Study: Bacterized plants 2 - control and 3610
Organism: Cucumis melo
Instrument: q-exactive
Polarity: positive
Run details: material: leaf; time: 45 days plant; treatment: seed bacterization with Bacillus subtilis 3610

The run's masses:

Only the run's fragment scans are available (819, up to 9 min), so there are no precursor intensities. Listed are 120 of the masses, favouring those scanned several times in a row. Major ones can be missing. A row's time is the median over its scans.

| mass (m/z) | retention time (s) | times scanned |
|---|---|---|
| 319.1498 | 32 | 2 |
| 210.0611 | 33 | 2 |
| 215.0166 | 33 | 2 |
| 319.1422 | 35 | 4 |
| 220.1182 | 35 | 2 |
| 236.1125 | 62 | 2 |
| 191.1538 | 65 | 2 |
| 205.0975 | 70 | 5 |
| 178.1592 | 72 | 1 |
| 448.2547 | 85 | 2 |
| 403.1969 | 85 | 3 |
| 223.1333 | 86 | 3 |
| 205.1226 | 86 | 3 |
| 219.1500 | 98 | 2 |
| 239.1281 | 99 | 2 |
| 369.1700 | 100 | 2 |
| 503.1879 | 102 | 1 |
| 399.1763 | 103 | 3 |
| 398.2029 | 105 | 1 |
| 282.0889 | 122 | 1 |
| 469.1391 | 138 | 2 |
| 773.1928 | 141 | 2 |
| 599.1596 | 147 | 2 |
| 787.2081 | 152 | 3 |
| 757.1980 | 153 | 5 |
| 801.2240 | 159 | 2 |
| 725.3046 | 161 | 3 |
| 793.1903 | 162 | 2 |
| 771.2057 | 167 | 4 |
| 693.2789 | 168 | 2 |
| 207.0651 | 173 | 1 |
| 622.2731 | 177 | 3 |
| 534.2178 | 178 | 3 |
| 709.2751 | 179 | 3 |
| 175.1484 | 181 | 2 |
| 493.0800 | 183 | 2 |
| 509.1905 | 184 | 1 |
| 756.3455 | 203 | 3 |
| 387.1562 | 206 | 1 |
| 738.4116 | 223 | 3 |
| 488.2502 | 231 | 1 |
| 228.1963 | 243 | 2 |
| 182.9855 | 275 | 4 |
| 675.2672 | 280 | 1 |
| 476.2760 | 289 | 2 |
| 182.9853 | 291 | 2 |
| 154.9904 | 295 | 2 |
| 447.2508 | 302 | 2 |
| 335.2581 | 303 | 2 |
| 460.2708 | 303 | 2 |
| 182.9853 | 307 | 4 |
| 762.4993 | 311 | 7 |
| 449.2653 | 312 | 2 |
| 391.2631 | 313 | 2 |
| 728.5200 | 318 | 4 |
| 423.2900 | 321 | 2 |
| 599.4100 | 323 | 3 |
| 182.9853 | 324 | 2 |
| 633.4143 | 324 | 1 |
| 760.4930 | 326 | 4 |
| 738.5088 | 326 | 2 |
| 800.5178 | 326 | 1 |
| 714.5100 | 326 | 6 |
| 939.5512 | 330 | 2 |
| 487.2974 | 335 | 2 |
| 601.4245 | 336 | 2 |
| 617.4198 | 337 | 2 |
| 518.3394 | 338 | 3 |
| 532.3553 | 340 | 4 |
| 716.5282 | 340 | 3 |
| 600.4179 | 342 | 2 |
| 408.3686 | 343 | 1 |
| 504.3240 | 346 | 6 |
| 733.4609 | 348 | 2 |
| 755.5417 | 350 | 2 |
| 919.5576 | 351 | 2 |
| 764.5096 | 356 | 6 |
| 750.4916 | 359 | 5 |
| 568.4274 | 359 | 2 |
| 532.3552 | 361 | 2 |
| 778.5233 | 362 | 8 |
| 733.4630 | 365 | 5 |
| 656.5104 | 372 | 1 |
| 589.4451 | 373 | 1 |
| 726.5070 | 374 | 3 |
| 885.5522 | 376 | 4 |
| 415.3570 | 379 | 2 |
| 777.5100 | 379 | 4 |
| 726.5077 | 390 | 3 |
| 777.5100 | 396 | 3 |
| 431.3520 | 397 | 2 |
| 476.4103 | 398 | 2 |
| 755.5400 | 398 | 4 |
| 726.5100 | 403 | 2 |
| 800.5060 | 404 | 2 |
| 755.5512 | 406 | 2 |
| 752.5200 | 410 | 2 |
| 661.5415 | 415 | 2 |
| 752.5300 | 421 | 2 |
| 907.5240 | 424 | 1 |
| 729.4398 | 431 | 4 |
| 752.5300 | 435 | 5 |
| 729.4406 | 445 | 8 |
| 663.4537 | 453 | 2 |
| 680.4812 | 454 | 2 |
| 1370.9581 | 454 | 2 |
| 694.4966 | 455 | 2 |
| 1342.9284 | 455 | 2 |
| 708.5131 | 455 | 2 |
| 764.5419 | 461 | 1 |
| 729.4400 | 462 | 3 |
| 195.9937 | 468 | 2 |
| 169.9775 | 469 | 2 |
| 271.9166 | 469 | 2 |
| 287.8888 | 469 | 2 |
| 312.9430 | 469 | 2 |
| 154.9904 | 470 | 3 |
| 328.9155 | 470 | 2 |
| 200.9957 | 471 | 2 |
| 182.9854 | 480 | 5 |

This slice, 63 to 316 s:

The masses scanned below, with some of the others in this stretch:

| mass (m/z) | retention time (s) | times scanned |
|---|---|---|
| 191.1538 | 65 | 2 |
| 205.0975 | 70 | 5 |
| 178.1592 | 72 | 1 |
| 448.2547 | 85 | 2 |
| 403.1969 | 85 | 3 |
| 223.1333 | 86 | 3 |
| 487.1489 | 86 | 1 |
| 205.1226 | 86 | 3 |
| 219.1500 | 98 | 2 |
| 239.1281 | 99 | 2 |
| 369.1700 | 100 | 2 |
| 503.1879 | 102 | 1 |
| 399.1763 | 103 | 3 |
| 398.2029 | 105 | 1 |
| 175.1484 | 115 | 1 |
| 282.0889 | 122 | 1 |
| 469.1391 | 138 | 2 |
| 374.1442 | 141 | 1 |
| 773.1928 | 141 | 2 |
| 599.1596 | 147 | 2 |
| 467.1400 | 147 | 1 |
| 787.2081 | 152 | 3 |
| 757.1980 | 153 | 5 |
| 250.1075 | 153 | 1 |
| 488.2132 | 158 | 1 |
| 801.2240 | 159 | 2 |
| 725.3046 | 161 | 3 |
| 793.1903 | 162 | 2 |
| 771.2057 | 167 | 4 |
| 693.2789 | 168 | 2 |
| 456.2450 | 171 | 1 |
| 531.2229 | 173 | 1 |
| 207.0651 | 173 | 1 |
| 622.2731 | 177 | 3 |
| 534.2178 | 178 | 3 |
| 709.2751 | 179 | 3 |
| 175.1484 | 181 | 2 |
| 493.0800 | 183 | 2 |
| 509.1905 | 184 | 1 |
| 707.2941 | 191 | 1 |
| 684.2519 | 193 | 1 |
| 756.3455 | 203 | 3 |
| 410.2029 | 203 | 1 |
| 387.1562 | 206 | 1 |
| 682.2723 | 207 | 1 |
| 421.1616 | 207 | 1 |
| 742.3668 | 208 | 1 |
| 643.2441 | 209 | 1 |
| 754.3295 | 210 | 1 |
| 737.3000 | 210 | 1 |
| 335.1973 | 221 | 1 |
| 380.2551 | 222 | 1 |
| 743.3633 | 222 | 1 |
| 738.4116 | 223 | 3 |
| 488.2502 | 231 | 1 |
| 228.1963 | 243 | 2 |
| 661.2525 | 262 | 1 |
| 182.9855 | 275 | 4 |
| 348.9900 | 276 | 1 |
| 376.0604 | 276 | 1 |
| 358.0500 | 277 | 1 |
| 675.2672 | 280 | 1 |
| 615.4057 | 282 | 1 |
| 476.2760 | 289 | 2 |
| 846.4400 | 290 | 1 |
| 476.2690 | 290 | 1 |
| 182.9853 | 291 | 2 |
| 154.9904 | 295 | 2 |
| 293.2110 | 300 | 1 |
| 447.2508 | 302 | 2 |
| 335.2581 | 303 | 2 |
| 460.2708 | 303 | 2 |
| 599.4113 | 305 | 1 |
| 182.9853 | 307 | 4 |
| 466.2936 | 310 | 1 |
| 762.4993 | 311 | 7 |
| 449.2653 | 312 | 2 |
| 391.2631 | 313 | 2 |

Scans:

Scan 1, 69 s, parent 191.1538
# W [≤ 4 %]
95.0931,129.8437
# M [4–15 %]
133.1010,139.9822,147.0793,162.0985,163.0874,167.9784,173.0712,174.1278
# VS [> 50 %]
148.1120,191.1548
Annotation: Tentative formulas, best first: C12H19N2+, score 0.54. If right, neutral C12H18N2, [M+H]+. Under C12H19N2+: fragments: 174.1278 C12H16N+, 148.1120 C10H14N+, 133.1010 C10H13+.

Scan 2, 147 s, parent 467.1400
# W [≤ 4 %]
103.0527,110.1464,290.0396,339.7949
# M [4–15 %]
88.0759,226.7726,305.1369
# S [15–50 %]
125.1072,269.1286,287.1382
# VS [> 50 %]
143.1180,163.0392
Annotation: Fragments with one fitting formula: 143.1180 C7H15N2O+, 125.1072 C7H13N2+, 88.0759 C4H10NO+.

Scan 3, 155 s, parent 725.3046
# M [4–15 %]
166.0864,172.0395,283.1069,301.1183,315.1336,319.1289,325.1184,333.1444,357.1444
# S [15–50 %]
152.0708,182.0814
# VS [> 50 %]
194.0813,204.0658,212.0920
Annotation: Tentative formulas, best first: C39H46N2NaO10+, score 0.08. Fragments with one fitting formula: 152.0708 C8H10NO2+.

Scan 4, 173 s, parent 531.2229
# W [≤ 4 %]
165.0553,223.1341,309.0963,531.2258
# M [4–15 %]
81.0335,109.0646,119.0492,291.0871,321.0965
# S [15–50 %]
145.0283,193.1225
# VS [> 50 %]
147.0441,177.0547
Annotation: Best ion formula, uncertain: C28H35O10+.
Peak formulas, by exact mass: 531.2258 C28H35O10+ precursor; 321.0965 C16H17O7+; 291.0871 C15H15O6+; 193.1225 C12H17O2+; 177.0547 C10H9O3+; 147.0441 C9H7O2+; 145.0283 C9H5O2+; 119.0492 C8H7O+; 109.0646 C7H9O+; 81.0335 C5H5O+

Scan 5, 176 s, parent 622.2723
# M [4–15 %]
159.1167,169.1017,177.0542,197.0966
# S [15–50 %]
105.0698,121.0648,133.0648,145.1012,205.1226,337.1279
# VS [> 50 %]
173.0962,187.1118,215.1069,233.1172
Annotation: Best ion formula, uncertain: C27H44NO15+.
Peak formulas, by exact mass: 337.1279 C17H21O7+; 233.1172 C14H17O3+; 215.1069 C14H15O2+; 205.1226 C13H17O2+; 197.0966 C14H13O+; 187.1118 C13H15O+; 177.0542 C10H9O3+; 173.0962 C12H13O+; 169.1017 C13H13+; 159.1167 C12H15+; 145.1012 C11H13+; 133.0648 C9H9O+; 121.0648 C8H9O+; 105.0698 C8H9+

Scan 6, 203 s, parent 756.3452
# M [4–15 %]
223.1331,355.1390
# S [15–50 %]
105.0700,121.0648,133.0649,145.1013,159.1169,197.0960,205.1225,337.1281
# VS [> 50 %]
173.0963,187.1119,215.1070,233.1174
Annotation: Best ion formula, uncertain: C36H54NO16+.
Peak formulas, by exact mass: 355.1390 C17H23O8+; 337.1281 C17H21O7+; 233.1174 C14H17O3+; 223.1331 C13H19O3+; 215.1070 C14H15O2+; 205.1225 C13H17O2+; 197.0960 C14H13O+; 187.1119 C13H15O+; 173.0963 C12H13O+; 159.1169 C12H15+; 145.1013 C11H13+; 133.0649 C9H9O+; 121.0648 C8H9O+; 105.0700 C8H9+

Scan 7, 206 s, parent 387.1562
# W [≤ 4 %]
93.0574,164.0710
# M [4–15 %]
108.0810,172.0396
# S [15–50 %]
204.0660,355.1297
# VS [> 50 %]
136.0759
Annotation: Tentative formulas, best first: C20H23N2O6+, score 0.50. If right, neutral C20H22N2O6, [M+H]+. Under C20H23N2O6+: peaks explained: 355.1297 C19H19N2O5+, 204.0660 C11H10NO3+, 172.0396 C10H6NO2+, 136.0759 C8H10NO+, 108.0810 C7H10N+. Mass differences fit CH4O to 355.1297.

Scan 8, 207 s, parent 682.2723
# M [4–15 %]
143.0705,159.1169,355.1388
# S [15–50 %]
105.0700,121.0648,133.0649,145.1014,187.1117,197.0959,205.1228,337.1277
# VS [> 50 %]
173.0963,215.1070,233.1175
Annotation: Tentative formulas, best first: C32H44NO15+, score 0.74. If right, neutral C32H40O15, [M+NH4]+. Under C32H44NO15+: fragment formulas: 355.1388 C17H23O8+, 337.1277 C17H21O7+, 233.1175 C14H17O3+, 215.1070 C14H15O2+, 205.1228 C13H17O2+, 197.0959 C14H13O+, 187.1117 C13H15O+, 173.0963 C12H13O+, 159.1169 C12H15+, 145.1014 C11H13+, 143.0705 C7H11O3+, 133.0649 C9H9O+, 121.0648 C8H9O+, 105.0700 C8H9+.

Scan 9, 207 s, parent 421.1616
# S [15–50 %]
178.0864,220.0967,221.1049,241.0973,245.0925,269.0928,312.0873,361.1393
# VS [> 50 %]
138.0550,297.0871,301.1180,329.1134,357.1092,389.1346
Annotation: Likely metal adduct ion.

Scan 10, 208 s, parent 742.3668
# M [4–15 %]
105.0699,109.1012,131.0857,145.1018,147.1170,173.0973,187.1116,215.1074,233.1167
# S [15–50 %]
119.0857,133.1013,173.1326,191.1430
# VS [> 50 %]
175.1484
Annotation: Tentative formulas, best first: C36H56NO15+, score 0.29. Fragments with one fitting formula: 173.1326 C13H17+, 147.1170 C11H15+, 145.1018 C11H13+, 133.1013 C10H13+, 131.0857 C10H11+, 119.0857 C9H11+, 109.1012 C8H13+, 105.0699 C8H9+.

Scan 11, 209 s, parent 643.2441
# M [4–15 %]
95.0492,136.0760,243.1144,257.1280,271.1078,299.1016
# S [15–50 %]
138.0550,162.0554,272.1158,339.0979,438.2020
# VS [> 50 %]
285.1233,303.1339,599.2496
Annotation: Fragments with one fitting formula: 138.0550 C7H8NO2+, 136.0760 C8H10NO+, 95.0492 C6H7O+.

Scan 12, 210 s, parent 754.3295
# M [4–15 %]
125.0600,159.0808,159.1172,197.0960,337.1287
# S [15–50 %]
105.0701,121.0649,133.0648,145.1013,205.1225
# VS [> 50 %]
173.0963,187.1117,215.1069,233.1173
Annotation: Best ion formula, uncertain: C36H52NO16+.
Peak formulas, by exact mass: 337.1287 C17H21O7+; 233.1173 C14H17O3+; 215.1069 C14H15O2+; 205.1225 C13H17O2+; 197.0960 C14H13O+; 187.1117 C13H15O+; 173.0963 C12H13O+; 159.1172 C12H15+; 159.0808 C11H11O+; 145.1013 C11H13+; 133.0648 C9H9O+; 125.0600 C7H9O2+; 121.0649 C8H9O+; 105.0701 C8H9+

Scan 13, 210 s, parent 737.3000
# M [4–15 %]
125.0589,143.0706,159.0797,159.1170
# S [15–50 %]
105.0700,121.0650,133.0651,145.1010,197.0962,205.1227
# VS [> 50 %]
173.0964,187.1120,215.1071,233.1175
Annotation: Fragments with one fitting formula: 159.1170 C12H15+, 145.1010 C11H13+, 143.0706 C7H11O3+, 121.0650 C8H9O+, 105.0700 C8H9+.

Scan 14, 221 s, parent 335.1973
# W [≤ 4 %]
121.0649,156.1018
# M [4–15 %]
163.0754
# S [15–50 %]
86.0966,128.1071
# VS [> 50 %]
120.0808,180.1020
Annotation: [M+H]+ of C18H26N2O4; a weak lead is COC(=O)C(Cc1ccccc1)NC(=O)C(CC(C)C)NC(C)=O or something close to it. Class: Carboxylic acids and derivatives.
Peak formulas, by exact mass: 180.1020 C10H14NO2+; 163.0754 C10H11O2+; 128.1071 C7H14NO+; 120.0808 C8H10N+; 86.0966 C5H12N+

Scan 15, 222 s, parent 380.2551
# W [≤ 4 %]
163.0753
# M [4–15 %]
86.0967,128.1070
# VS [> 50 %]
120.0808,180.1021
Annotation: Tentative formulas, best first: C20H34N3O4+, score 0.87. If right, neutral C20H33N3O4, [M+H]+. Under C20H34N3O4+: fragments: 180.1021 C10H14NO2+, 128.1070 C7H14NO+, 120.0808 C8H10N+, 86.0967 C5H12N+.

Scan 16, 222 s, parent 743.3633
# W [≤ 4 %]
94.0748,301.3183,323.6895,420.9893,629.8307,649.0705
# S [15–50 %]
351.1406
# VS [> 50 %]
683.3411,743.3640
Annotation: [M+Na]+ of C38H56O13; a weak lead is Cucurbitacin B 2-O-beta-D-glucoside, CC(=O)OC(C)(C)C=CC(=O)C(C)(O)C1C(O)CC2(C)C3CC=C4C(CC(OC5OC(CO)C(O)C(O)C5O)C(=O)C4(C)C)C3(C)C(=O)CC12C or something close to it.
Peak formulas, by exact mass: 743.3640 C38H56NaO13+ precursor; 683.3411 C36H52NaO11+ (loss of C2H4O2); 351.1406 C16H24NaO7+
Candidates for C38H56O13 [M+Na]+, with the chance of each: Cucurbitacin B 2-O-beta-D-glucoside, CC(=O)OC(C)(C)C=CC(=O)C(C)(O)C1C(O)CC2(C)C3CC=C4C(CC(OC5OC(CO)C(O)C(O)C5O)C(=O)C4(C)C)C3(C)C(=O)CC12C 0.25; CC(=O)OC(C)(C)C=CC(=O)C(C)(O)C1C(OC2OC(CO)C(O)C(O)C2O)CC2(C)C3CC=C4C(CC(O)C(=O)C4(C)C)C3(C)C(=O)CC12C 0.04; other 0.71

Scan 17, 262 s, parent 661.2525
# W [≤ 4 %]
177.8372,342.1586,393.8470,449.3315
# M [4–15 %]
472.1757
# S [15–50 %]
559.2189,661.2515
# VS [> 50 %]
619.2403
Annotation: Tentative formulas, best first: C37H38N2NaO8+, score 0.15. Mass differences fit C2H2O to 619.2403.

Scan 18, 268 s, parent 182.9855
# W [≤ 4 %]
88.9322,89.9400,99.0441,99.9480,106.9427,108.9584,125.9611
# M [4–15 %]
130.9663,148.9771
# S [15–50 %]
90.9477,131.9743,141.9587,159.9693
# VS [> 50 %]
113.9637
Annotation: Likely inorganic or metal-containing ion.

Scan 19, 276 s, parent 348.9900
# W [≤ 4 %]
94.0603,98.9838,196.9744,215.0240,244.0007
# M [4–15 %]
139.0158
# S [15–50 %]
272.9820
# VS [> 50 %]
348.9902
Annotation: [M+Na]+ of C9H18Cl3O4P; probably Tris(1-chloro-2-propyl)phosphate, CC(CCl)OP(=O)(OC(C)CCl)OC(C)CCl or a near isomer. Class: Organic phosphoric acids and derivatives.
Candidates for C9H18Cl3O4P [M+Na]+, with the chance of each: Tris(1-chloro-2-propyl)phosphate, CC(CCl)OP(=O)(OC(C)CCl)OC(C)CCl 0.48; Tris(3-chloropropyl) phosphate, O=P(OCCCCl)(OCCCCl)OCCCCl 0.07; bis(1-chloropropan-2-yl) 2-chloropropyl phosphate, CC(Cl)COP(=O)(OC(C)CCl)OC(C)CCl 0.06; Tris(2-chloropropyl) phosphate, CC(Cl)COP(=O)(OCC(C)Cl)OCC(C)Cl 0.06; other 0.33

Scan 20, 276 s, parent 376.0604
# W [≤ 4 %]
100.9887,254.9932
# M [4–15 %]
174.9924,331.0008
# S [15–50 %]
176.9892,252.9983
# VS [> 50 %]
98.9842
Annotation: Best ion formula, uncertain: C10H26Cl3NO5P+. This ion alone may not settle the call.

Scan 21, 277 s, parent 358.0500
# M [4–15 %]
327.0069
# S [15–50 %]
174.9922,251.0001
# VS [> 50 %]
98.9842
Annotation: Best ion formula, uncertain: C10H24Cl3NO4P+. Class: Organic phosphoric acids and derivatives.
Peak formulas, by exact mass: 327.0069 C9H19Cl3O4P+ (loss of CH5N)
Candidates for C10H20Cl3O4P [M+NH4]+, with the chance of each: CC(CCl)OP(=O)(OC(C)CCl)OC(C)CCCl (in silico) 0.06; O=P(OCCCCl)(OCCCCl)OCCCCCl (in silico) 0.05; CCC(Cl)COP(=O)(OCC(C)Cl)OCC(C)Cl (in silico) 0.05; other 0.84

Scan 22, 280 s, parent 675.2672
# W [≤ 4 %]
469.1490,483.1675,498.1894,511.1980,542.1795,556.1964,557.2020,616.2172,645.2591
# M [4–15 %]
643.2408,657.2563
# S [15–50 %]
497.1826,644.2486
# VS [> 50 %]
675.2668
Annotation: Tentative formulas, best first: C32H40FN4O11+, score 0.79; C35H39N4O10+, score 0.10. If right, neutral C32H39FN4O11, [M+H]+. Under C32H40FN4O11+: fragment formulas: 657.2563 C32H38FN4O10+, 645.2591 C31H38FN4O10+, 643.2408 C31H36FN4O10+, 616.2172 C31H35FNO11+. Mass differences fit H2O to 657.2563, CH4O to 643.2408.

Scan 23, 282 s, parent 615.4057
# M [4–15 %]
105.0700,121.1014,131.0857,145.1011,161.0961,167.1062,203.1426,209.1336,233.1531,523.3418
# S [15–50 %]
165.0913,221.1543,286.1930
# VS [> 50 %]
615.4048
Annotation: Best ion formula, uncertain: C40H55O5+.
Peak formulas, by exact mass: 615.4048 C40H55O5+ precursor; 523.3418 C33H47O5+ (loss of C7H8); 286.1930 C19H26O2+•; 233.1531 C15H21O2+; 221.1543 C14H21O2+; 203.1426 C14H19O+; 167.1062 C10H15O2+; 165.0913 C10H13O2+; 161.0961 C11H13O+; 145.1011 C11H13+; 131.0857 C10H11+; 121.1014 C9H13+; 105.0700 C8H9+

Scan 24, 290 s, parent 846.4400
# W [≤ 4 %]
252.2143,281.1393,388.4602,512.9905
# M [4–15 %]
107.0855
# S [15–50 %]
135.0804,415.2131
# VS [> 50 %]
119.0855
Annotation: Fragments with one fitting formula: 135.0804 C9H11O+, 119.0855 C9H11+, 107.0855 C8H11+.

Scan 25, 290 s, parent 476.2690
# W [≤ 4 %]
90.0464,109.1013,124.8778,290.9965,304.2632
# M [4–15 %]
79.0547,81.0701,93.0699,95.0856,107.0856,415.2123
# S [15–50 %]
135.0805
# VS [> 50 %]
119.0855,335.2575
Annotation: Tentative formulas, best first: C23H42NO7S+, score 0.36. Fragments with one fitting formula: 135.0805 C9H11O+, 119.0855 C9H11+, 107.0856 C8H11+, 95.0856 C7H11+, 81.0701 C6H9+.

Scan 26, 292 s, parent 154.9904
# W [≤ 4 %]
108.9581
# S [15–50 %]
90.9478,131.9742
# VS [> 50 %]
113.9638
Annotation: Likely inorganic or metal-containing ion.

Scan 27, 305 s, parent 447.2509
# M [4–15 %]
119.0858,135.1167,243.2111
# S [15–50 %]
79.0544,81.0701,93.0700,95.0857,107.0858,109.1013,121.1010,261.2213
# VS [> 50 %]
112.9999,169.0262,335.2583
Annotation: Likely formula C22H39O7P ([M+H]+, ion C22H40O7P+). Class: Glycerophospholipids.
Peak formulas, by exact mass: 335.2583 C21H35O3+; 261.2213 C18H29O+; 243.2111 C18H27+; 169.0262 C4H10O5P+; 135.1167 C10H15+; 121.1010 C9H13+; 119.0858 C9H11+; 112.9999 CH6O4P+; 109.1013 C8H13+; 107.0858 C8H11+; 95.0857 C7H11+; 93.0700 C7H9+; 81.0701 C6H9+; 79.0544 C6H7+
Candidates for C22H39O7P [M+H]+, with the chance of each: CCC=CCC=CCC=CCCCCCCCC(=O)OCC(O)COP(=O)(O)OC (in silico) 0.11; CCC=CCC=CCC=CCCCCCCCC(=O)OC(CO)COP(=O)(O)OC (in silico) 0.04; other 0.85

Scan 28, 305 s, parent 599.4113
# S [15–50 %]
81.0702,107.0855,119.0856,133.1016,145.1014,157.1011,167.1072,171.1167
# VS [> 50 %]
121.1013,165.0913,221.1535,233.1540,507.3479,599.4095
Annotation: Ion formula C40H55O4+; adduct and structure open. Class: Prenol lipids.
Peak formulas, by exact mass: 599.4095 C40H55O4+ precursor; 507.3479 C33H47O4+ (loss of C7H8); 233.1540 C15H21O2+; 221.1535 C14H21O2+; 171.1167 C13H15+; 167.1072 C10H15O2+; 165.0913 C10H13O2+; 157.1011 C12H13+; 145.1014 C11H13+; 133.1016 C10H13+; 121.1013 C9H13+; 119.0856 C9H11+; 107.0855 C8H11+; 81.0702 C6H9+

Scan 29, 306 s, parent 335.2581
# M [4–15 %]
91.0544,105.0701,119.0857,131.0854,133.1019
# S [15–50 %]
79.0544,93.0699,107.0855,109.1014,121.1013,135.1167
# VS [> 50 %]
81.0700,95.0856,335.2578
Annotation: Ion formula C21H35O3+; adduct and structure open.
Peak formulas, by exact mass: 335.2578 C21H35O3+ precursor; 135.1167 C10H15+; 133.1019 C10H13+; 131.0854 C10H11+; 121.1013 C9H13+; 119.0857 C9H11+; 109.1014 C8H13+; 107.0855 C8H11+; 105.0701 C8H9+; 95.0856 C7H11+; 93.0699 C7H9+; 91.0544 C7H7+; 81.0700 C6H9+; 79.0544 C6H7+

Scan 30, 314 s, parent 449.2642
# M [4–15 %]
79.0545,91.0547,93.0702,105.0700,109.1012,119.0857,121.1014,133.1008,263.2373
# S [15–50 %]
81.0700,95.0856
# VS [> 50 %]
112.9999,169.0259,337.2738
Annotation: Likely formula C22H41O7P ([M+H]+, ion C22H42O7P+).
Peak formulas, by exact mass: 337.2738 C21H37O3+; 263.2373 C18H31O+; 169.0259 C4H10O5P+; 133.1008 C10H13+; 121.1014 C9H13+; 119.0857 C9H11+; 112.9999 CH6O4P+; 109.1012 C8H13+; 105.0700 C8H9+; 95.0856 C7H11+; 93.0702 C7H9+; 91.0547 C7H7+; 81.0700 C6H9+; 79.0545 C6H7+
Candidates for C22H41O7P [M+H]+, with the chance of each: CCCCCC=CCC=CCCCCCCCC(=O)OCC(O)COP(=O)(O)OC 0.44; CCCCCC=CCC=CCCCCCCCC(=O)OC(CO)COP(=O)(O)OC (in silico) 0.05; other 0.51

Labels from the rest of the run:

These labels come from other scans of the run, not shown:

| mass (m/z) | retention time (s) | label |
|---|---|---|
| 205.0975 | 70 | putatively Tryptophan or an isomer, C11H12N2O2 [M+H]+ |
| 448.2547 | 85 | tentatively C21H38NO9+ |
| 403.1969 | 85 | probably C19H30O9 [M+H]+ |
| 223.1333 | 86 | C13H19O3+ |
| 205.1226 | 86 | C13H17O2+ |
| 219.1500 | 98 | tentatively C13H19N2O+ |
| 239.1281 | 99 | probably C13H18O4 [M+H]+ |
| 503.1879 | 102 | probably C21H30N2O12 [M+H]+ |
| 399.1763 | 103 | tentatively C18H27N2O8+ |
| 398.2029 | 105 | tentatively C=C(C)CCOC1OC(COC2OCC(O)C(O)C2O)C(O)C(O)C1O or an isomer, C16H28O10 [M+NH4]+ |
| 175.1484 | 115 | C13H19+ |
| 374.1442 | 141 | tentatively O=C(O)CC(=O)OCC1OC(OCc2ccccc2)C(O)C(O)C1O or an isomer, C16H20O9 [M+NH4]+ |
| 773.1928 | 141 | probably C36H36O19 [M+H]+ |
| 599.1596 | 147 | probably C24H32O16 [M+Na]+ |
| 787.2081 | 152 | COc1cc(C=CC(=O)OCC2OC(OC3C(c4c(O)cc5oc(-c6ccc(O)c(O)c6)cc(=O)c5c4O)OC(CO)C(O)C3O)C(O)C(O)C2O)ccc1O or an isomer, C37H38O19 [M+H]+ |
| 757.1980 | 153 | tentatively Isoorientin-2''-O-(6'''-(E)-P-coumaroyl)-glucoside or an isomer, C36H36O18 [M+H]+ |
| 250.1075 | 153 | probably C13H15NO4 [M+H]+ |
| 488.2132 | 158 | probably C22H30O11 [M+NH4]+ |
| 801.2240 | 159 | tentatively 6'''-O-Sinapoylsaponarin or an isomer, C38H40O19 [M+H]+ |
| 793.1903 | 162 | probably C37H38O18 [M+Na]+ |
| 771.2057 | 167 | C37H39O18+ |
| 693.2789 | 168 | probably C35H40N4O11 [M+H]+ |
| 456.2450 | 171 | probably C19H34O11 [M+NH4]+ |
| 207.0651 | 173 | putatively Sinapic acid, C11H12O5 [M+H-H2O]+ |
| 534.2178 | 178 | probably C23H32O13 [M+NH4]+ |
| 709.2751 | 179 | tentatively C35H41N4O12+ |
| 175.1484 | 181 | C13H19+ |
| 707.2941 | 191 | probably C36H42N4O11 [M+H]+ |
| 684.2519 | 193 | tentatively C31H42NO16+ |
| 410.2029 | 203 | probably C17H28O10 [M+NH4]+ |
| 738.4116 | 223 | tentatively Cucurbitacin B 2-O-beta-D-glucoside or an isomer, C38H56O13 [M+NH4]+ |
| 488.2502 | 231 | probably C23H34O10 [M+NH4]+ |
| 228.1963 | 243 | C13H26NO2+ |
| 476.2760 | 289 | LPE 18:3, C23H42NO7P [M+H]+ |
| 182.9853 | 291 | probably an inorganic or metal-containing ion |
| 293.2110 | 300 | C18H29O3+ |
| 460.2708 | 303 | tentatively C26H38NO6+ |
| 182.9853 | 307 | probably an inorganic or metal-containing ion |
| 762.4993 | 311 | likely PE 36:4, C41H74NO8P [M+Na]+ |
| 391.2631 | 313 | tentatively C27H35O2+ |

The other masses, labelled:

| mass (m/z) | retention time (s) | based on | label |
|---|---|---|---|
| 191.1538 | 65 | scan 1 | unlabelled |
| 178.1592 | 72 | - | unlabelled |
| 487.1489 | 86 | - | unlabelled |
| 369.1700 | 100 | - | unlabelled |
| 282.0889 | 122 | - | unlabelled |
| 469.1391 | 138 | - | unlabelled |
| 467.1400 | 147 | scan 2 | unlabelled |
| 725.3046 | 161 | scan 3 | unlabelled |
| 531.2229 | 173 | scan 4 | tentatively C28H35O10+ |
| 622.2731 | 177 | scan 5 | tentatively C27H44NO15+ |
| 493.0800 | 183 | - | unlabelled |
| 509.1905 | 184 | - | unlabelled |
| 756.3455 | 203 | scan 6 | tentatively C36H54NO16+ |
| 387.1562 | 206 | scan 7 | unlabelled |
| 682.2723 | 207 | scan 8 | unlabelled |
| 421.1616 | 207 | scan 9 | probably a metal adduct ion |
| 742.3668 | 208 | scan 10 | unlabelled |
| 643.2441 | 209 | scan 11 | unlabelled |
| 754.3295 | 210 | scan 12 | tentatively C36H52NO16+ |
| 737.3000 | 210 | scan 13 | unlabelled |
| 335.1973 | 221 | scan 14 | tentatively COC(=O)C(Cc1ccccc1)NC(=O)C(CC(C)C)NC(C)=O or an isomer, C18H26N2O4 [M+H]+ |
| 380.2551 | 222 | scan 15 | unlabelled |
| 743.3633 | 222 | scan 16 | tentatively Cucurbitacin B 2-O-beta-D-glucoside or an isomer, C38H56O13 [M+Na]+ |
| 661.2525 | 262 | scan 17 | unlabelled |
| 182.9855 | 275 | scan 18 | probably an inorganic or metal-containing ion |
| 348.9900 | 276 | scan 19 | likely Tris(1-chloro-2-propyl)phosphate or an isomer, C9H18Cl3O4P [M+Na]+, usually a lab contaminant |
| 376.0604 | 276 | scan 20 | tentatively C10H26Cl3NO5P+ |
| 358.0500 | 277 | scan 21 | tentatively C10H24Cl3NO4P+ |
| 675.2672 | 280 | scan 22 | unlabelled |
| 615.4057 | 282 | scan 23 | tentatively C40H55O5+ |
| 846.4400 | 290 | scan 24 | unlabelled |
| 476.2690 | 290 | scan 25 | unlabelled |
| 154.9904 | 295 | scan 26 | probably an inorganic or metal-containing ion |
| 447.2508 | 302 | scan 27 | probably C22H39O7P [M+H]+ |
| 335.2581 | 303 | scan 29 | C21H35O3+ |
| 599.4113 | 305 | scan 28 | C40H55O4+ |
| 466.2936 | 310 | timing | probably [M+NH4]+ of the molecule that gives 449.2653 (C22H41O7P) |
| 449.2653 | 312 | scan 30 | probably C22H41O7P [M+H]+ |

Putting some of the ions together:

- At 312 s, 2 masses probably come from one molecule, C22H41O7P: 449.2653 [M+H]+ and 466.2936 [M+NH4]+.